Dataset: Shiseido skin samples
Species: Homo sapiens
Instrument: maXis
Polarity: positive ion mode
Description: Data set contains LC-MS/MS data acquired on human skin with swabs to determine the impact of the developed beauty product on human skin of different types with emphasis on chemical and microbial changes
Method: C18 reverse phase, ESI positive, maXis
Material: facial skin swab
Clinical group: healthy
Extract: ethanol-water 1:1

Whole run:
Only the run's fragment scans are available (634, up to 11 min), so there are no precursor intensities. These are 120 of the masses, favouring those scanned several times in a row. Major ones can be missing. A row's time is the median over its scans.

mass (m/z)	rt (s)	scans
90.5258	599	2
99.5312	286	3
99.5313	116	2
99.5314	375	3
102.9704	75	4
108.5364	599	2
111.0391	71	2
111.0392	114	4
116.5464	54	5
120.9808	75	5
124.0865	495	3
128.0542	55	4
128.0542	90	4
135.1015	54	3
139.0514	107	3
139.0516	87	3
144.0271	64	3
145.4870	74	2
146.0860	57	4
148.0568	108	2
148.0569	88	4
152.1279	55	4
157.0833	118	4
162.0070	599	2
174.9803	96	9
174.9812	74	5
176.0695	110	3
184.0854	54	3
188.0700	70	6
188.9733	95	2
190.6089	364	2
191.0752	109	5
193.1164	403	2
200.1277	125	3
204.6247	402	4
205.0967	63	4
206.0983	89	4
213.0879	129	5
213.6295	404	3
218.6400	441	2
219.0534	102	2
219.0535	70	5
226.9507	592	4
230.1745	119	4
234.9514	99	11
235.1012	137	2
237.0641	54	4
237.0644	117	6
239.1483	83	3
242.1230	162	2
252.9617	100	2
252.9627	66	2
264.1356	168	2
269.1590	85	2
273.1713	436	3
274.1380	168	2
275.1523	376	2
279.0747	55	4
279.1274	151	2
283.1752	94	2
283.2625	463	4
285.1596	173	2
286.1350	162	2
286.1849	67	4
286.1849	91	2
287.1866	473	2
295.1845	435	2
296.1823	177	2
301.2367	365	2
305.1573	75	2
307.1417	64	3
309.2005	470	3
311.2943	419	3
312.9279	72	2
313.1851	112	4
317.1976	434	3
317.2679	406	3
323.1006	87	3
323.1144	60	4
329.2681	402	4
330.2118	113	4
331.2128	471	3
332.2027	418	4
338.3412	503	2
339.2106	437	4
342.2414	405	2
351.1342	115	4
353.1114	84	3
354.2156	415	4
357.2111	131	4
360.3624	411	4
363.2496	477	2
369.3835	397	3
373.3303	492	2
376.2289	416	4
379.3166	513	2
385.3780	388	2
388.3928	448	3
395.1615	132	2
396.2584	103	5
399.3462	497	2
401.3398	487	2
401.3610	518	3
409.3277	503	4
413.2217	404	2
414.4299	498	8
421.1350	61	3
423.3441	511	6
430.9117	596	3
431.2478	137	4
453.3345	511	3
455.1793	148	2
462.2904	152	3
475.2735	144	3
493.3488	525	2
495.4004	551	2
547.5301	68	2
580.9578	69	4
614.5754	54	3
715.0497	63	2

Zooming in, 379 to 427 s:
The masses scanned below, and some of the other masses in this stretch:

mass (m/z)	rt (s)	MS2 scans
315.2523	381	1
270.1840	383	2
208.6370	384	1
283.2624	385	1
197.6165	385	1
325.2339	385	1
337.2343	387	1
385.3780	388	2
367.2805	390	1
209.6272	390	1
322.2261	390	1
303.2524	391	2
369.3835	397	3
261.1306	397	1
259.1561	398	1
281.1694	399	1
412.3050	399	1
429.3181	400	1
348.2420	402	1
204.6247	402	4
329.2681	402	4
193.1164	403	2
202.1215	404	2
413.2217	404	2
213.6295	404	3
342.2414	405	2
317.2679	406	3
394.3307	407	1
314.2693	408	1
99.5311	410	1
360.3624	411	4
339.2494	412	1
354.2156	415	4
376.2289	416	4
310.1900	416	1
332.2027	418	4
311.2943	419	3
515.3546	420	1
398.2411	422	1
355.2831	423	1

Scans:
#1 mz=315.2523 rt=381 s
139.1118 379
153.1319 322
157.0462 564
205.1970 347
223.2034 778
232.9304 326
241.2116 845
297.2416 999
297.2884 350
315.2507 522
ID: Losses from the precursor: H2O to 297.2416. Probably MG 15:1, C18H34O4, as [M+H]+. Some main peaks are unassigned, so the spectrum may be mixed.

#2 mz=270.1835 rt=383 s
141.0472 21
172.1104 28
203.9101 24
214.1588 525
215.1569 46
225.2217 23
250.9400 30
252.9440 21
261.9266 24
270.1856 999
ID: Likely formula C18H23NO ([M+H]+, ion C18H24NO+). This scan alone may not settle the call.

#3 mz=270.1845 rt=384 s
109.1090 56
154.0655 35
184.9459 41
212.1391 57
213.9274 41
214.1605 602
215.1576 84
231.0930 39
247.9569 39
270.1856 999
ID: Likely formula C18H23NO ([M+H]+, ion C18H24NO+). This scan alone may not settle the call.

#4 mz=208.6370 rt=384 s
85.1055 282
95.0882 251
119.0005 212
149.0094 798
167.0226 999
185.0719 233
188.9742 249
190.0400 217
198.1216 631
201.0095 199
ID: No confident match or formula.

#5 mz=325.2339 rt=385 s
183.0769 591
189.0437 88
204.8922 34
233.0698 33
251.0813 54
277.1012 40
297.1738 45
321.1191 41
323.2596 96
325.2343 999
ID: Composition C17H34NaO4+; not identified further. Another ion of the same compound would help confirm this.

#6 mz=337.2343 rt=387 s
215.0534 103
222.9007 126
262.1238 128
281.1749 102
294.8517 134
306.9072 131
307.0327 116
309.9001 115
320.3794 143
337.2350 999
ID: Best ion formula, uncertain: C20H33O4+. This scan alone may not settle the call.

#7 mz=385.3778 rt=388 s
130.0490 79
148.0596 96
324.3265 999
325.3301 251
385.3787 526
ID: Likely formula C23H48N2O2 ([M+H]+, ion C23H49N2O2+). This scan alone may not settle the call.
Structure candidates for C23H48N2O2 [M+H]+, most likely first:
  31% N,N-dimethyl-3-(octadecanoylamino)propan-1-amine oxide, CCCCCCCCCCCCCCCCCC(=O)NCCC[N+](C)(C)[O-]
  69% none of these

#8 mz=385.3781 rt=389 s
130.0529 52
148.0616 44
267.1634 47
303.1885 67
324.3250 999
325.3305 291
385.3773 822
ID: Best ion formula, uncertain: C23H49N2O2+.
Structure candidates for C23H48N2O2 [M+H]+, most likely first:
  49% N,N-dimethyl-3-(octadecanoylamino)propan-1-amine oxide, CCCCCCCCCCCCCCCCCC(=O)NCCC[N+](C)(C)[O-]
  51% none of these

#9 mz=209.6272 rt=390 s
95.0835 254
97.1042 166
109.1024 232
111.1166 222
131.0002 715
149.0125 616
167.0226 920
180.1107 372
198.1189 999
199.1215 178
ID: Unassigned.

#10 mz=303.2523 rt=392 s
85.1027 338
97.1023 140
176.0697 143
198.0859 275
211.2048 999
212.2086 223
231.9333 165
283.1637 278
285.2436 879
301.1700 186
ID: Losses from the precursor: H2O to 285.2436. A weak lead: MG 14:0, C17H34O4, [M+H]+.

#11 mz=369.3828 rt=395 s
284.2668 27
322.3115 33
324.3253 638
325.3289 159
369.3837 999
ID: Losses from the precursor: C2H7N to 324.3253. Likely Stearamidopropyl dimethylamine, CCCCCCCCCCCCCCCCCC(=O)NCCCN(C)C or a close isomer (C23H48N2O, [M+H]+). Likely class: Fatty Acyls. This scan alone may not settle the call.

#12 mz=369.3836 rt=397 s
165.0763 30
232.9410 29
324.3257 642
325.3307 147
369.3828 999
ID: Losses from the precursor: C2H7N to 324.3257. Likely Stearamidopropyl dimethylamine, CCCCCCCCCCCCCCCCCC(=O)NCCCN(C)C or a close isomer (C23H48N2O, [M+H]+). This scan alone may not settle the call.

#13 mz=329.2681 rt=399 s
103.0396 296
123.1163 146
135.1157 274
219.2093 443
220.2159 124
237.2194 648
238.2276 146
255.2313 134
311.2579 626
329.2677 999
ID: Losses from the precursor: H2O to 311.2579. Likely formula C19H36O4 ([M+H]+, ion C19H37O4+).

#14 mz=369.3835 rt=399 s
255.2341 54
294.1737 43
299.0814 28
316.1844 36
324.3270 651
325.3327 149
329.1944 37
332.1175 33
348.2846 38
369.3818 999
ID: Losses from the precursor: C2H7N to 324.3270. Best ion formula, uncertain: C23H49N2O+.
Structure candidates for C23H48N2O [M+H]+, most likely first:
  47% Stearamidopropyl dimethylamine, CCCCCCCCCCCCCCCCCC(=O)NCCCN(C)C
  4% N-[3-(dimethylamino)propyl]-16-methylheptadecanamide, CC(C)CCCCCCCCCCCCCCC(=O)NCCCN(C)C
  49% none of these

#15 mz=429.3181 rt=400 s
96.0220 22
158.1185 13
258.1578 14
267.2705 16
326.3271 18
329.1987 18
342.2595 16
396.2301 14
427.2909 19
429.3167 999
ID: Composition C22H46NaO6+; not identified further. Another ion of the same compound would help confirm this.

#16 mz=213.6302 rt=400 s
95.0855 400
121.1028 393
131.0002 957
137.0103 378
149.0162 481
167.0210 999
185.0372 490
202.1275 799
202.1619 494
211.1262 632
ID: No annotation.

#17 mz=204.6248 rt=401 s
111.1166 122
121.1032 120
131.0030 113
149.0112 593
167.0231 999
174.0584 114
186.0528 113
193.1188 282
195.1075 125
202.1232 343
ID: Not annotated.

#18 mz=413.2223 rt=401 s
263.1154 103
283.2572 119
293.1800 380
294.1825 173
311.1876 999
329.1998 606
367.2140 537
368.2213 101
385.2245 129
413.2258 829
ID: Losses from the precursor: CO to 385.2245, CH2O2 to 367.2140. Ranked ion formulas (unconfirmed): C19H33N4O4S+, score 0.13.

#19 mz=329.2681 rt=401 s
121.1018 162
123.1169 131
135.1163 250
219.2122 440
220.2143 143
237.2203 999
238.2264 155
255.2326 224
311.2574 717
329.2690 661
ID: Losses from the precursor: H2O to 311.2574. Probably MG 16:1, C19H36O4, as [M+H]+.

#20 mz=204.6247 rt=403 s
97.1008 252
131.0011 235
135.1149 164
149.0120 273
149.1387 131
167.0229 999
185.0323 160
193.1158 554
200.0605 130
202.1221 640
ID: Not annotated.

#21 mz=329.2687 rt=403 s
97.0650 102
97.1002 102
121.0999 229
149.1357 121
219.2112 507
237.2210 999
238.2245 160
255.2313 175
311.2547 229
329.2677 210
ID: Probably MG 16:1, C19H36O4, as [M+H]+.

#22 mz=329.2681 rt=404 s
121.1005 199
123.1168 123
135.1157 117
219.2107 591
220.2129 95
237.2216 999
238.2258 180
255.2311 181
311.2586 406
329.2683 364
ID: Losses from the precursor: H2O to 311.2586. Probably MG 16:1, C19H36O4, as [M+H]+.

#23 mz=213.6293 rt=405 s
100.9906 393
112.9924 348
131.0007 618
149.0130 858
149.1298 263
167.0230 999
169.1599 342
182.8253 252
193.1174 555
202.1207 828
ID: Unassigned.

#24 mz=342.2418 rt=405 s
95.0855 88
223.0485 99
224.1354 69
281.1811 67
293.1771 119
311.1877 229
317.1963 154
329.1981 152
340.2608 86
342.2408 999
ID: Unassigned.

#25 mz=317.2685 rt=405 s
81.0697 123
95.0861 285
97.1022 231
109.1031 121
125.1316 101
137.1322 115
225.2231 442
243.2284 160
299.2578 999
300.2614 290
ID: Losses from the precursor: H2O to 299.2578. Probably MG 15:0, C18H36O4, as [M+H]+.

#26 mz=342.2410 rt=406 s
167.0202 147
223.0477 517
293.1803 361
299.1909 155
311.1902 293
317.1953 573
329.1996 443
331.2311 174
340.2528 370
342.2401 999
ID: Unknown.

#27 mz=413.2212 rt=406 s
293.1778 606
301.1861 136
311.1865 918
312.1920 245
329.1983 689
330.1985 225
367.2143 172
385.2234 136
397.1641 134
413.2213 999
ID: Losses from the precursor: CO to 385.2234, CH2O2 to 367.2143. Ranked ion formulas (unconfirmed): C19H33N4O4S+, score 0.14.

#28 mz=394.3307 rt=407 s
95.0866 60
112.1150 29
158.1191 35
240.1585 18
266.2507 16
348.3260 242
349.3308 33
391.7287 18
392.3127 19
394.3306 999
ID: Losses from the precursor: CH2O2 to 348.3260. Best ion formula, uncertain: C24H44NO3+.

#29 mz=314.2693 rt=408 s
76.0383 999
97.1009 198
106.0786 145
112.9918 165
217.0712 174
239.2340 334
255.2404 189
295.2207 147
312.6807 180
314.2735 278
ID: Tentatively N-palmitoylglycine, CCCCCCCCCCCCCCCC(=O)NCC(=O)O or a related isomer (C18H35NO3, [M+H]+).

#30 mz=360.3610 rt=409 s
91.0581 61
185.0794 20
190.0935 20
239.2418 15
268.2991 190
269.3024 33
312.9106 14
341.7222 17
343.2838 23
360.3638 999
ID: Likely Cetalkonium, CCCCCCCCCCCCCCCC[N+](C)(C)Cc1ccccc1 or a close isomer (C25H46N, [M]+). This scan alone may not settle the call.
Structure candidates for C25H46N [M]+, most likely first:
  38% Cetalkonium, CCCCCCCCCCCCCCCC[N+](C)(C)Cc1ccccc1
  62% none of these

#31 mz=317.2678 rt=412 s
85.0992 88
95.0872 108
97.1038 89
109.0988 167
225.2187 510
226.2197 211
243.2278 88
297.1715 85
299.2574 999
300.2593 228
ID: Losses from the precursor: H2O to 299.2574. Composition C18H37O4+; not identified further. This scan alone may not settle the call.

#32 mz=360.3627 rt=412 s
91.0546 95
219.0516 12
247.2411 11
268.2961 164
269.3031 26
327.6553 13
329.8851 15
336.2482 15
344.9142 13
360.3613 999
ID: Composition C25H46N+; not identified further. This scan alone may not settle the call.

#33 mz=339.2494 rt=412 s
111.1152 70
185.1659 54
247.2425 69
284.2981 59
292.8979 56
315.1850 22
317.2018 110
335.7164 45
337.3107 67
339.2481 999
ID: Best ion formula, uncertain: C18H36NaO4+. Another ion of the same compound would help confirm this.

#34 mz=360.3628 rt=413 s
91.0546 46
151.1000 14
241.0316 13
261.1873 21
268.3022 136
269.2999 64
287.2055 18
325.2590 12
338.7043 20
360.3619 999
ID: Tentatively Cetalkonium, CCCCCCCCCCCCCCCC[N+](C)(C)Cc1ccccc1 or a related isomer (C25H46N, [M]+). Likely class: Benzene and substituted derivatives. This scan alone may not settle the call.

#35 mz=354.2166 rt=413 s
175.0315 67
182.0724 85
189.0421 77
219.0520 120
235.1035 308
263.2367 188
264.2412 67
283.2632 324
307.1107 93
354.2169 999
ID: Not annotated.

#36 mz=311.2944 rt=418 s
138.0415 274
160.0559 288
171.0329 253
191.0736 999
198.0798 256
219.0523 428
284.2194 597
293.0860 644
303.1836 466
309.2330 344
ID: Best ion formula, uncertain: C20H39O2+. This scan alone may not settle the call. Some main peaks are unassigned, so the spectrum may be mixed.

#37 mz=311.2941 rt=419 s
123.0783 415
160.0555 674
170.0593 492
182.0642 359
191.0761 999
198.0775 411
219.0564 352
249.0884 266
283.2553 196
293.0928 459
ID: Best ion formula, uncertain: C20H39O2+. This scan alone may not settle the call.

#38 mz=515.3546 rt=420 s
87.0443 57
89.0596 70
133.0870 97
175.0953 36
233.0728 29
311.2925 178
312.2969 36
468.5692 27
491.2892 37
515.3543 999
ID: Tentatively CCCCCCCCCCCCCC(=O)OCCOCCOCCOCCOCCOCCO or a related isomer (C26H52O8, [M+Na]+). Likely class: Fatty Acyls. Another ion of the same compound would help confirm this.

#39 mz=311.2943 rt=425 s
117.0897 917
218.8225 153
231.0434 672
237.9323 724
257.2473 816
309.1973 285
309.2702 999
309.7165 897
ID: Best ion formula, uncertain: C20H39O2+. This scan alone may not settle the call.

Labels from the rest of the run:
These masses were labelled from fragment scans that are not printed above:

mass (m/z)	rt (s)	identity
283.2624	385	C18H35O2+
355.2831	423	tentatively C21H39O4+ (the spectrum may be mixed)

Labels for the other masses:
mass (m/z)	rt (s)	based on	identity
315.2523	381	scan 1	likely MG 15:1, C18H34O4 [M+H]+ (the spectrum may be mixed)
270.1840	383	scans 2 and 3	probably C18H23NO [M+H]+
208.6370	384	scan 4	not assigned
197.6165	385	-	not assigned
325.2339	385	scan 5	probably C17H34NaO4+
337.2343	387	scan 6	tentatively C20H33O4+
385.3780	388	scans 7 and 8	probably C23H48N2O2 [M+H]+
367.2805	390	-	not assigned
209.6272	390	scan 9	not assigned
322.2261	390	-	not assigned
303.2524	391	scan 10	tentatively MG 14:0, C17H34O4 [M+H]+
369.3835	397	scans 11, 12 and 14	likely Stearamidopropyl dimethylamine or an isomer, C23H48N2O [M+H]+, usually a lab contaminant
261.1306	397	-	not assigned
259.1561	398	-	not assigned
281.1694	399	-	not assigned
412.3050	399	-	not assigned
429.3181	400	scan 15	probably C22H46NaO6+
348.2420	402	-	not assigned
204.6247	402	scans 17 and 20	not assigned
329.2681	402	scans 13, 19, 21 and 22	likely MG 16:1, C19H36O4 [M+H]+
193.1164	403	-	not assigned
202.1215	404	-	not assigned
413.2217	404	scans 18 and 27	not assigned
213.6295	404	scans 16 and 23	not assigned
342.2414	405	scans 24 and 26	not assigned
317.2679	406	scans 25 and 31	likely MG 15:0, C18H36O4 [M+H]+
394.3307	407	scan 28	tentatively C24H44NO3+
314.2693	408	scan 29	tentatively N-palmitoylglycine or an isomer, C18H35NO3 [M+H]+
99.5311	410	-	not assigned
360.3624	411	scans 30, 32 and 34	likely Cetalkonium or an isomer, C25H46N [M]+, usually a lab contaminant
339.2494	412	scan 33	tentatively C18H36NaO4+
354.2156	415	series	probably a PEG-type polymer or detergent, one of a series with steps of C2H4O
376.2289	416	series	probably a PEG-type polymer or detergent, one of a series with steps of C2H4O
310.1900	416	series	probably a PEG-type polymer or detergent, one of a series with steps of C2H4O
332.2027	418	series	probably a PEG-type polymer or detergent, one of a series with steps of C2H4O
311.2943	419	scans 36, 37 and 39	tentatively C20H39O2+ (the spectrum may be mixed)
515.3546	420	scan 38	tentatively CCCCCCCCCCCCCC(=O)OCCOCCOCCOCCOCCOCCO or an isomer, C26H52O8 [M+Na]+, usually a lab contaminant
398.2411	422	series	probably a PEG-type polymer or detergent, one of a series with steps of C2H4O